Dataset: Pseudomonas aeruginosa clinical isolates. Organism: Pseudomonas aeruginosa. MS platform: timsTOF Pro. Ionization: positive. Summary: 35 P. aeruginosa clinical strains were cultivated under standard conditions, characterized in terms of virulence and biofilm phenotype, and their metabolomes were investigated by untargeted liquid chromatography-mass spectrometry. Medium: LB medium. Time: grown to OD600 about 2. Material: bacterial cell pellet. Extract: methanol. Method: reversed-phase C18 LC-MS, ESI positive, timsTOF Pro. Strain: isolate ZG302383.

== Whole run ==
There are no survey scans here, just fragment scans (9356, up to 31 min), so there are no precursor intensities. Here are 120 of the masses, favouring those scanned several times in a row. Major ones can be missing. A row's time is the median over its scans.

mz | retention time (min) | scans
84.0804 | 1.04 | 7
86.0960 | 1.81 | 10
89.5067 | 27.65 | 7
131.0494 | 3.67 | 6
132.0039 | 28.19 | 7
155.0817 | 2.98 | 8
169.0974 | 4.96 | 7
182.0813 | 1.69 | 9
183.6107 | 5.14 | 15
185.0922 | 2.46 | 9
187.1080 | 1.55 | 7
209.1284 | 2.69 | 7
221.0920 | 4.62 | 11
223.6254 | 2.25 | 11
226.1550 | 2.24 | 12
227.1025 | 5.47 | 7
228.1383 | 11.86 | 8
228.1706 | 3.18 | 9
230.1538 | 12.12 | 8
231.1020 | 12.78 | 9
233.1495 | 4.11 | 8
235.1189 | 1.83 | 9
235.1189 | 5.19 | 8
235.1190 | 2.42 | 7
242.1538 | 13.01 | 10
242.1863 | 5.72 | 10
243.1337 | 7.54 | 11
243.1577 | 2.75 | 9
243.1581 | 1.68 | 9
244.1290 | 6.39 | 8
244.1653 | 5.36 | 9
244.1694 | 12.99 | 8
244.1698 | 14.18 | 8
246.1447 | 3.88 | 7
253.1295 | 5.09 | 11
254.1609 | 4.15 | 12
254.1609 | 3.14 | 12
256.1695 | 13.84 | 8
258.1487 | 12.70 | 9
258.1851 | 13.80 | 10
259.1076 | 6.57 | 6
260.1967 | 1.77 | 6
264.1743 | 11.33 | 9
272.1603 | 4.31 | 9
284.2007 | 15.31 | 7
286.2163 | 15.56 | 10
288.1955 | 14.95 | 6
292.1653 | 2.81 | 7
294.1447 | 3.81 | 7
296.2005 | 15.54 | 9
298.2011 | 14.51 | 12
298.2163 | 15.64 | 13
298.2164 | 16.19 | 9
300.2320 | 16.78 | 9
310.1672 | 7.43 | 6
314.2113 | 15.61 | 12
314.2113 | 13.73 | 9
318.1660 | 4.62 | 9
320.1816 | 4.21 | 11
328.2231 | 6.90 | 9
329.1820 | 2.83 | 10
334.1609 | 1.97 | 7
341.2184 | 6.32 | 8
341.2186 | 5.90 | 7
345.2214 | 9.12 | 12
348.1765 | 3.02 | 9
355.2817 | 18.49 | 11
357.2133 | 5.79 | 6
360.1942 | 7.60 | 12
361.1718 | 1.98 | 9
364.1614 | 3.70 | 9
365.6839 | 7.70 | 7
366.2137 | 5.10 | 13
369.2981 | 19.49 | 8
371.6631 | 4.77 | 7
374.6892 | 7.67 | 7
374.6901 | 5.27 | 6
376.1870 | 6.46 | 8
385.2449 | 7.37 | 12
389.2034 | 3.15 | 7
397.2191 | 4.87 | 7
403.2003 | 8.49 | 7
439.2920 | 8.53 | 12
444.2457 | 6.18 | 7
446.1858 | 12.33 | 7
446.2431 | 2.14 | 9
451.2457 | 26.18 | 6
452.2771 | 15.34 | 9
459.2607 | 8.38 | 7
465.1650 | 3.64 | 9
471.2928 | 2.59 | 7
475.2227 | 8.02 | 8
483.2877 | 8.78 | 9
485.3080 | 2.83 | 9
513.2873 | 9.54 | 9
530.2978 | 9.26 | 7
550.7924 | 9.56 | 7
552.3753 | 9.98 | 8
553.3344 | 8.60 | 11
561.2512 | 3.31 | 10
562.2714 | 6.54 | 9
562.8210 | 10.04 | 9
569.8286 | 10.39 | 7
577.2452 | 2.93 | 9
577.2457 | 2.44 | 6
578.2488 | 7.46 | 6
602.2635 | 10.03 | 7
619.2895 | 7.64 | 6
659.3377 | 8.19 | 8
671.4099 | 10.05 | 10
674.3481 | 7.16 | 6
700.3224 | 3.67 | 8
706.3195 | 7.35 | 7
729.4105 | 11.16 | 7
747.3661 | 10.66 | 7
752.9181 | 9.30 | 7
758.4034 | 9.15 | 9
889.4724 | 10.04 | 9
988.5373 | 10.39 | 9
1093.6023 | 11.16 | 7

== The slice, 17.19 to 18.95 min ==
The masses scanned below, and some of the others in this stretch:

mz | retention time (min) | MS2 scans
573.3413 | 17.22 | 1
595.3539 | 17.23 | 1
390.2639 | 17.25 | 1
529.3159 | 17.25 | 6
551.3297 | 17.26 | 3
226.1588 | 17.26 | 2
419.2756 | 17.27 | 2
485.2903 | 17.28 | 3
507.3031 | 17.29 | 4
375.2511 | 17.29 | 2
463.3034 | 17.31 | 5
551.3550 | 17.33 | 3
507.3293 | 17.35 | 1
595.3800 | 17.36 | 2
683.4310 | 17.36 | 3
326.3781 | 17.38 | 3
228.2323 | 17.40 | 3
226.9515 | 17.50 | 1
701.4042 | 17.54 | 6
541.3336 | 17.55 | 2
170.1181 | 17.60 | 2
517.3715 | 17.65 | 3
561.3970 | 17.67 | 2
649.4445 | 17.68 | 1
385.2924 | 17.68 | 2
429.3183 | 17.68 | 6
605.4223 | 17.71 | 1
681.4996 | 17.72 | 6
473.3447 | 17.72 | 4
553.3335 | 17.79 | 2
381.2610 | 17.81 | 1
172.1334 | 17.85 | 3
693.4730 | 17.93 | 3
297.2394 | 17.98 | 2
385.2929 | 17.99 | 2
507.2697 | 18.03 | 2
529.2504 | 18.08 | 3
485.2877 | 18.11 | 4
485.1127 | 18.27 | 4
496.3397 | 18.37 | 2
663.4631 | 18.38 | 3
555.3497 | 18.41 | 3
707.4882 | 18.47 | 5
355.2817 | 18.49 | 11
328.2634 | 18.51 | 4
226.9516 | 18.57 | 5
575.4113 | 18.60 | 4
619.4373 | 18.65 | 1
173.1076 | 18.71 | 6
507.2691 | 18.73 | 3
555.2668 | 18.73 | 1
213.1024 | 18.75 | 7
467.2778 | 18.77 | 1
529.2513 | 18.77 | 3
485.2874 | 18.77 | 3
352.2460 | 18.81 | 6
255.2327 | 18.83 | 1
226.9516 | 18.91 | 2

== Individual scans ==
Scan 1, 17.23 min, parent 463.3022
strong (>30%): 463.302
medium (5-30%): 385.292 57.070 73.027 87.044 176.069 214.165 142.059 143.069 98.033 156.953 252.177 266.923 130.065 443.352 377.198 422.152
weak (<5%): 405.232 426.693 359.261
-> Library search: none. No confident formula. Fragments with one fitting formula: 130.065 C9H8N+, 87.044 C4H7O2+, 57.070 C4H9+.

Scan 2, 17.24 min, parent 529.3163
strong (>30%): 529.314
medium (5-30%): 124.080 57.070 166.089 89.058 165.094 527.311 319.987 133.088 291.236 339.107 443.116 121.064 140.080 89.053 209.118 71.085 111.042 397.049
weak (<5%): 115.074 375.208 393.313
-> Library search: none. No confident formula. Fragments with one fitting formula: 71.085 C5H11+, 57.070 C4H9+.

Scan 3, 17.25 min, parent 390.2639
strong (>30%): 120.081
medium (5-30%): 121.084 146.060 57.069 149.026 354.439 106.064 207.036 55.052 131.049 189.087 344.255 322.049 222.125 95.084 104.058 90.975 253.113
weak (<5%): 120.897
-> Likely formula C23H35NO4 ([M+H]+, ion C23H36NO4+). Estimated probability 0.90.
Possible structures for C23H35NO4 [M+H]+ (probability): CCCCC(=O)CCCCCCCCC(=O)NC(Cc1ccccc1)C(=O)O (in silico): 0.09; CCCCCCCC(=O)CCCCCC(=O)NC(Cc1ccccc1)C(=O)O (in silico): 0.06; something else: 0.85
Annotated peaks: 146.060 C9H8NO+; 131.049 C9H7O+; 120.081 C8H10N+; 106.064 C7H8N+; 57.069 C4H9+

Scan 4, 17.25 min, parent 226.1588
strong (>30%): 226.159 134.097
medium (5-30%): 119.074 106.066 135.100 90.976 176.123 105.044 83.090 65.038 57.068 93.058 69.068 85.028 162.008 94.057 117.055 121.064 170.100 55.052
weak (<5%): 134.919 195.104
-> The ion is C16H20N+.

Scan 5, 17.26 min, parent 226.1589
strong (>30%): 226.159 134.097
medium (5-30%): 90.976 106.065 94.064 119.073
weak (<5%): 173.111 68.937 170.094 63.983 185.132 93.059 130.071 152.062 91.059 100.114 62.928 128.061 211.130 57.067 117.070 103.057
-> The ion is C16H20N+. Estimated probability 1.00.
Annotated peaks: 226.159 precursor; 185.132 C14H17+ (C2H3N lost); 134.097 C9H12N+ (C7H8 lost); 119.073 C8H9N+•; 117.070 C9H9+; 106.065 C7H8N+; 94.064 C6H8N+

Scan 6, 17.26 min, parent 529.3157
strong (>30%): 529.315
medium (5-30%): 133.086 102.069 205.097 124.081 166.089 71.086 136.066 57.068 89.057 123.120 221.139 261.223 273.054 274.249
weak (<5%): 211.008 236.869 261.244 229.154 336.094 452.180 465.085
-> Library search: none. No confident formula. Fragments with one fitting formula: 133.086 C6H13O3+, 71.086 C5H11+.

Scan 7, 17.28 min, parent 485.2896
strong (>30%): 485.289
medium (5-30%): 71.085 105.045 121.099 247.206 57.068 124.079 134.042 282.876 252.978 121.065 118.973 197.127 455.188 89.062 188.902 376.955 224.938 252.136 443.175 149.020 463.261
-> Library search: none. No confident formula. Fragments with one fitting formula: 121.065 C8H9O+, 105.045 C6H5N2+.

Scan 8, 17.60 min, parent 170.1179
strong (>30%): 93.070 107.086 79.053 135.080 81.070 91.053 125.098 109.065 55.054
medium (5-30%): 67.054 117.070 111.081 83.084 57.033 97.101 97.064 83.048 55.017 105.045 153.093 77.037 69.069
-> The ion is C9H16NO2+. Estimated probability 1.00.
Annotated peaks: 135.080 C9H11O+ (H2O + NH3 lost); 117.070 C9H9+ (2 H2O + NH3 lost); 111.081 C7H11O+ (C2H5NO lost); 109.065 C7H9O+ (C2H7NO lost); 107.086 C8H11+ (CH5NO2 lost); 97.101 C7H13+ (C2H3NO2 lost); 97.064 C6H9O+ (C3H7NO lost); 93.070 C7H9+ (C2H7NO2 lost); 81.070 C6H9+ (C3H7NO2 lost); 79.053 C6H7+ (C3H9NO2 lost); 69.069 C5H9+; 67.054 C5H7+; 55.054 C4H7+

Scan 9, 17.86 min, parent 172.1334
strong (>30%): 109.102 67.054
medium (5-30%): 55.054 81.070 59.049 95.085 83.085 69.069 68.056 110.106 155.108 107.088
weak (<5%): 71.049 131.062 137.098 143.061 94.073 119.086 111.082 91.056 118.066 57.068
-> The ion is C9H18NO2+. Estimated probability 1.00.
Annotated peaks: 155.108 C9H15O2+ (NH3 lost); 109.102 C8H13+ (CH5NO2 lost); 95.085 C7H11+ (C2H7NO2 lost); 83.085 C6H11+ (C3H7NO2 lost); 81.070 C6H9+ (C3H9NO2 lost); 71.049 C4H7O+; 69.069 C5H9+; 67.054 C5H7+; 59.049 C3H7O+; 55.054 C4H7+

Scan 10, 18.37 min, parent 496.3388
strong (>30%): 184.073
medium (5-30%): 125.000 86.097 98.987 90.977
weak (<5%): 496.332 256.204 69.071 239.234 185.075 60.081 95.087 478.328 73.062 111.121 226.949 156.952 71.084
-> The ion is C24H51NO7P+. Estimated probability 1.00.
Annotated peaks: 184.073 C5H15NO4P+; 125.000 C2H6O4P+; 86.097 C5H12N+; 60.081 C3H10N+

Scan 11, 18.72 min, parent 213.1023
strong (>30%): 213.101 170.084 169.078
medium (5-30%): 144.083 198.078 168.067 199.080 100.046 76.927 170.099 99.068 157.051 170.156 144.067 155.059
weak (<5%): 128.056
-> The ion is C13H13N2O+. This scan alone may not settle the call.

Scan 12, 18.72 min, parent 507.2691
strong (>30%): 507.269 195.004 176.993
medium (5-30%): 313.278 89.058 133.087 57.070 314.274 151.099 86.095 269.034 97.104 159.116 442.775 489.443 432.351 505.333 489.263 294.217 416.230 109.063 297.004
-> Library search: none. No confident formula. Fragments with one fitting formula: 133.087 C6H13O3+, 57.070 C4H9+.

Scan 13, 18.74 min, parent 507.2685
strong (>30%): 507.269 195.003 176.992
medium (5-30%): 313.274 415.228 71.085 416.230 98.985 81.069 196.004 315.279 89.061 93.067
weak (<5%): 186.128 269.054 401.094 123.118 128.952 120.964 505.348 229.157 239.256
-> Tentatively the lipid LPG 16:0 (C22H45O9P, [M+Na]+). Estimated probability 0.54.
Annotated peaks: 507.269 precursor; 313.274 C19H37O3+; 195.003 C3H9NaO6P+; 176.992 C3H7NaO5P+; 89.061 C4H9O2+; 81.069 C6H9+; 71.085 C5H11+

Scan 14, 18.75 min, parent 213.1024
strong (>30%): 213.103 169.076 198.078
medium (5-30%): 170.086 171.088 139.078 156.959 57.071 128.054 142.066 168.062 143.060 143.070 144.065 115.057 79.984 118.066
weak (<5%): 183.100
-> Likely formula C13H12N2O ([M+H]+, ion C13H13N2O+). This scan alone may not settle the call. Estimated probability 0.81.
Possible structures for C13H12N2O [M+H]+ (probability): Harmine, COc1ccc2c(c1)[nH]c1c(C)nccc12: 0.27; 6-Methoxyharman, COc1ccc2[nH]c3c(C)nccc3c2c1: 0.06; something else: 0.67
Annotated peaks: 213.103 precursor; 198.078 C12H10N2O+•; 169.076 C11H9N2+ (C2H4O lost); 143.060 C9H7N2+ (C4H6O lost); 142.066 C10H8N+ (C3H5NO lost); 118.066 C8H8N+ (C5H5NO lost)

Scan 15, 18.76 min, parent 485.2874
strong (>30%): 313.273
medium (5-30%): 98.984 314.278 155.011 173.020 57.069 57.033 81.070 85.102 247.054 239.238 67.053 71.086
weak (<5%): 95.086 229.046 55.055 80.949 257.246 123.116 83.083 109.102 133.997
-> Comes out with scan 13, and the two masses fit one molecule, C22H45O9P, as [M+Na]+ there and [M+H]+ here. Tentatively the lipid LPG 16:0 (C22H45O9P, [M+H]+). Estimated probability 0.54.
Annotated peaks: 313.273 C19H37O3+; 239.238 C16H31O+; 173.020 C3H10O6P+; 155.011 C3H8O5P+; 98.984 H4O4P+; 95.086 C7H11+; 85.102 C6H13+; 81.070 C6H9+; 71.086 C5H11+; 57.069 C4H9+; 57.033 C3H5O+

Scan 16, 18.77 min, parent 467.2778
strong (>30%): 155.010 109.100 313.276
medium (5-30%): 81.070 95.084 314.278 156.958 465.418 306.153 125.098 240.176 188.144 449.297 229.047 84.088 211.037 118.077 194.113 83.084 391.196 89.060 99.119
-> Tentative composition C22H44O8P+. This scan alone may not settle the call.

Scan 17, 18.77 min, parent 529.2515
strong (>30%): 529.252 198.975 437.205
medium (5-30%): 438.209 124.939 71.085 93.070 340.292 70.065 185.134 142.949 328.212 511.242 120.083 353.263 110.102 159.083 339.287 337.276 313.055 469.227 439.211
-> Comes out with scan 13, and together they fit one molecule, C22H45O9P, as [M+Na]+ there and [M+2Na-H]+ here. Going by this scan only: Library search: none. No confident formula. Precursor loses H2O to 511.242. Fragments with one fitting formula: 93.070 C7H9+, 70.065 C4H8N+.

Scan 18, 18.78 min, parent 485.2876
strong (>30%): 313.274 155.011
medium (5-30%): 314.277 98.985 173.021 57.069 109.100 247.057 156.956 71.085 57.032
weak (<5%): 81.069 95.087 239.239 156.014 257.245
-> Comes out with scan 13, and the two masses fit one molecule, C22H45O9P, as [M+Na]+ there and [M+H]+ here. C22H45O9P, [M+H]+: LPG 16:0 or an isomer (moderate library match).
Annotated peaks: 313.274 C19H37O3+; 247.057 C6H16O8P+; 173.021 C3H10O6P+; 155.011 C3H8O5P+

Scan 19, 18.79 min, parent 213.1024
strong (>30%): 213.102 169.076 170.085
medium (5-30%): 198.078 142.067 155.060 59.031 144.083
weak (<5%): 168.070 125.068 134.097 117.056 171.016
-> Likely formula C13H12N2O ([M+H]+, ion C13H13N2O+). This scan alone may not settle the call. Estimated probability 0.84.
Possible structures for C13H12N2O [M+H]+ (probability): Harmine, COc1ccc2c(c1)[nH]c1c(C)nccc12: 0.35; 6-Methoxyharman, COc1ccc2[nH]c3c(C)nccc3c2c1: 0.12; something else: 0.53
Annotated peaks: 213.102 precursor; 170.085 C11H10N2+•; 169.076 C11H9N2+ (C2H4O lost); 155.060 C10H7N2+ (C3H6O lost)

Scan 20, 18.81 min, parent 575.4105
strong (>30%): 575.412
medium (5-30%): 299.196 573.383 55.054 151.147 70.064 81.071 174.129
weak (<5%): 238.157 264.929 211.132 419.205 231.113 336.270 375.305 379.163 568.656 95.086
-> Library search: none. No confident formula. Fragments with one fitting formula: 174.129 C12H16N+, 95.086 C7H11+, 55.054 C4H7+.

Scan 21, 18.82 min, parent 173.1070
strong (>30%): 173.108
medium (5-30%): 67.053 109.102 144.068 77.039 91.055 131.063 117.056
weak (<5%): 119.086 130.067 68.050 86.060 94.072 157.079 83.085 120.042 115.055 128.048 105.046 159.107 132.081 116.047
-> Tentative composition C11H13N2+.

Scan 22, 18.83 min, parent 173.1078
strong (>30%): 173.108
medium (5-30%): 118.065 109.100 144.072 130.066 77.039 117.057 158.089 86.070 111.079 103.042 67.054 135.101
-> Tentative composition C11H13N2+. Estimated probability 0.64.
Annotated peaks: 173.108 precursor; 130.066 C9H8N+ (C2H5N lost); 118.065 C8H8N+ (C3H5N lost); 117.057 C8H7N+•; 103.042 C7H5N+•; 77.039 C6H5+ (C5H8N2 lost); 67.054 C5H7+

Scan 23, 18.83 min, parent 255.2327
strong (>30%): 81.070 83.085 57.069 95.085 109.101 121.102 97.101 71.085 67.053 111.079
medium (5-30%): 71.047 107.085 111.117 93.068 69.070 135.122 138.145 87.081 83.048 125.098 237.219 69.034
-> The ion is C16H31O2+. Estimated probability 1.00.
Annotated peaks: 121.102 C9H13+; 111.117 C8H15+; 109.101 C8H13+; 107.085 C8H11+; 97.101 C7H13+; 95.085 C7H11+; 87.081 C5H11O+; 83.085 C6H11+; 81.070 C6H9+; 71.085 C5H11+; 69.070 C5H9+; 69.034 C4H5O+; 57.069 C4H9+

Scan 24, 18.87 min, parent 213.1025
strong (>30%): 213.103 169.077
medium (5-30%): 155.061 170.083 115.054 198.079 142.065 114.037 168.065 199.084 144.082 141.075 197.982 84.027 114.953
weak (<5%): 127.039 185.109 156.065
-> Likely formula C13H12N2O ([M+H]+, ion C13H13N2O+). This scan alone may not settle the call. Estimated probability 0.88.
Possible structures for C13H12N2O [M+H]+ (probability): Harmine, COc1ccc2c(c1)[nH]c1c(C)nccc12: 0.39; 6-Methoxyharman, COc1ccc2[nH]c3c(C)nccc3c2c1: 0.11; something else: 0.50
Annotated peaks: 213.103 precursor; 198.079 C12H10N2O+•; 170.083 C11H10N2+•; 155.061 C10H7N2+ (C3H6O lost); 144.082 C10H10N+ (C3H3NO lost); 142.065 C10H8N+ (C3H5NO lost); 115.054 C9H7+ (C4H6N2O lost)

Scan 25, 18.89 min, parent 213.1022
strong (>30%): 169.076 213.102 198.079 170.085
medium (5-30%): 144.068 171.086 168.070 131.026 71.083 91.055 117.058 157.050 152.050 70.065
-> Likely Harmine, COc1ccc2c(c1)[nH]c1c(C)nccc12 (C13H12N2O, [M+H]+). Estimated probability 0.85.
Possible structures for C13H12N2O [M+H]+ (probability): Harmine, COc1ccc2c(c1)[nH]c1c(C)nccc12: 0.85; something else: 0.15
Annotated peaks: 213.102 precursor; 198.079 C12H10N2O+•; 169.076 C11H9N2+ (C2H4O lost); 152.050 C11H6N+ (C2H7NO lost); 144.068 C9H8N2+•; 91.055 C7H7+; 70.065 C4H8N+

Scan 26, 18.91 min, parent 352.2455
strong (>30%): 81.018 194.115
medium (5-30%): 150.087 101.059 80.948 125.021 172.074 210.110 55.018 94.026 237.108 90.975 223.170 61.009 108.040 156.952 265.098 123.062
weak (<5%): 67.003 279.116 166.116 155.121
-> Likely formula C18H35NO4 ([M+Na]+, ion C18H35NNaO4+). Estimated probability 0.72.
Possible structures for C18H35NO4 [M+Na]+ (probability): CCCCCCCCC1OOC(CCCCCCCC(N)=O)O1 (in silico): 0.19; something else: 0.81
Annotated peaks: 223.170 C14H23O2+; 210.110 C9H17NNaO3+; 194.115 C9H17NNaO2+; 125.021 C4H6NaO3+; 94.026 C3H5NNaO+; 55.018 C3H3O+

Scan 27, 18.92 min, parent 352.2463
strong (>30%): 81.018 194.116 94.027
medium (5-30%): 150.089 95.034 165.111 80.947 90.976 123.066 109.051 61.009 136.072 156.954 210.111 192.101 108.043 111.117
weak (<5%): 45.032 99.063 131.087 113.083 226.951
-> Likely formula C18H35NO4 ([M+Na]+, ion C18H35NNaO4+). Estimated probability 0.74.
Possible structures for C18H35NO4 [M+Na]+ (probability): CCCCCCCCC1OOC(CCCCCCCC(N)=O)O1 (in silico): 0.19; something else: 0.81
Annotated peaks: 210.111 C9H17NNaO3+; 194.116 C9H17NNaO2+; 165.111 C7H17O4+; 150.089 C7H13NNaO+; 123.066 C4H11O4+; 111.117 C8H15+; 108.043 C4H7NNaO+; 95.034 C2H7O4+; 94.027 C3H5NNaO+

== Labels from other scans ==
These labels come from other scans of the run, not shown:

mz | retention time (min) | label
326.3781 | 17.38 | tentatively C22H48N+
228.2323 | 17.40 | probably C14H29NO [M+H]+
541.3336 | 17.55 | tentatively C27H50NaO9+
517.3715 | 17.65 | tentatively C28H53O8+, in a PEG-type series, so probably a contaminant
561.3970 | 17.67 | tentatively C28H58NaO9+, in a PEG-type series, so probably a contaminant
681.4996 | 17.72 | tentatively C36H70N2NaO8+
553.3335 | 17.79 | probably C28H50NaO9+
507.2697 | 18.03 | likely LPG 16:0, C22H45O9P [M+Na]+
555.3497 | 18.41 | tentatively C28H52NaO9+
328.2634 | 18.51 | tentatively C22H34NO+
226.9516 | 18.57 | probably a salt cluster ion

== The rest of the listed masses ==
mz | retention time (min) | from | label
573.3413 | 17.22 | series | likely an ethoxylated polymer, in a series 44.026 Da apart in neutral mass
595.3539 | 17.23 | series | likely an ethoxylated polymer, in a series 44.026 Da apart in neutral mass
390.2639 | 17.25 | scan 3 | probably C23H35NO4 [M+H]+
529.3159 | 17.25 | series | likely an ethoxylated polymer, in a series 44.026 Da apart in neutral mass
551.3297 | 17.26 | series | likely an ethoxylated polymer, in a series 44.026 Da apart in neutral mass
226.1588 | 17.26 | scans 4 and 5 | probably C16H20N+
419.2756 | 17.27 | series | likely an ethoxylated polymer, in a series 44.026 Da apart in neutral mass
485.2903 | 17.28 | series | likely an ethoxylated polymer, in a series 44.026 Da apart in neutral mass
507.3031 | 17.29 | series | likely an ethoxylated polymer, in a series 44.026 Da apart in neutral mass
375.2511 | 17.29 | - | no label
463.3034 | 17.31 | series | likely an ethoxylated polymer, in a series 44.026 Da apart in neutral mass
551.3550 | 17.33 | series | likely an ethoxylated polymer, in a series 44.026 Da apart in neutral mass
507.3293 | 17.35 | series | likely an ethoxylated polymer, in a series 44.026 Da apart in neutral mass
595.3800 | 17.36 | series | likely an ethoxylated polymer, in a series 44.026 Da apart in neutral mass
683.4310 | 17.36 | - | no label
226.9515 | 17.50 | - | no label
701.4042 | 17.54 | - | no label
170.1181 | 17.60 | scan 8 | C9H16NO2+
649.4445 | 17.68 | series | likely an ethoxylated polymer, in a series 44.026 Da apart in neutral mass
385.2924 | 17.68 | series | likely an ethoxylated polymer, in a series 44.026 Da apart in neutral mass
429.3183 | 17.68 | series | likely an ethoxylated polymer, in a series 44.026 Da apart in neutral mass
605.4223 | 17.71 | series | likely an ethoxylated polymer, in a series 44.026 Da apart in neutral mass
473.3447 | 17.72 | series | likely an ethoxylated polymer, in a series 44.026 Da apart in neutral mass
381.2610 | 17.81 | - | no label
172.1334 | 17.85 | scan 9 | C9H18NO2+
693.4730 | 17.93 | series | likely an ethoxylated polymer, in a series 44.026 Da apart in neutral mass
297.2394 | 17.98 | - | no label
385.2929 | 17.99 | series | likely an ethoxylated polymer, in a series 44.026 Da apart in neutral mass
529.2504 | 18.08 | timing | probably [M+2Na-H]+ of the molecule that gives 507.2697 (likely LPG 16:0)
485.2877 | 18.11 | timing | probably [M+H]+ of the molecule that gives 507.2697 (likely LPG 16:0)
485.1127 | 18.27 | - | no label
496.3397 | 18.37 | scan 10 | C24H51NO7P+
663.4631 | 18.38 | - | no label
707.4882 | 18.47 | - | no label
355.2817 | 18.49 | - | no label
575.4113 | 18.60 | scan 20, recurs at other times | no label (perhaps background, or a peak's tail)
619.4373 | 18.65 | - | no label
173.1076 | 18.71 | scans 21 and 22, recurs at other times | tentatively C11H13N2+ (perhaps background, or a peak's tail)
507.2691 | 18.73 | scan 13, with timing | probably [M+Na]+ of the molecule that gives 485.2874 (tentatively LPG 16:0)
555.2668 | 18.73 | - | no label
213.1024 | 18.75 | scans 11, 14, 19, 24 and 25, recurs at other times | likely Harmine, C13H12N2O [M+H]+ (perhaps background, or a peak's tail)
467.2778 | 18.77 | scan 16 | tentatively C22H44O8P+
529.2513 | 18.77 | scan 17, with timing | probably [M+2Na-H]+ of the molecule that gives 485.2874 (tentatively LPG 16:0)
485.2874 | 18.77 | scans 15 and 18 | tentatively LPG 16:0, C22H45O9P [M+H]+
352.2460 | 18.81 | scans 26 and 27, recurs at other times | probably C18H35NO4 [M+Na]+ (perhaps background, or a peak's tail)
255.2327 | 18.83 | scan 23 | C16H31O2+
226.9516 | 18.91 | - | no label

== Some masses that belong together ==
- At 18.03 min, 3 masses probably come from one molecule, likely LPG 16:0 (C22H45O9P): 507.2697 [M+Na]+, 485.2877 [M+H]+ and 529.2504 [M+2Na-H]+.
- At 18.77 min, 3 masses probably come from one molecule, tentatively LPG 16:0 (C22H45O9P): 485.2874 [M+H]+, 507.2691 [M+Na]+ and 529.2513 [M+2Na-H]+.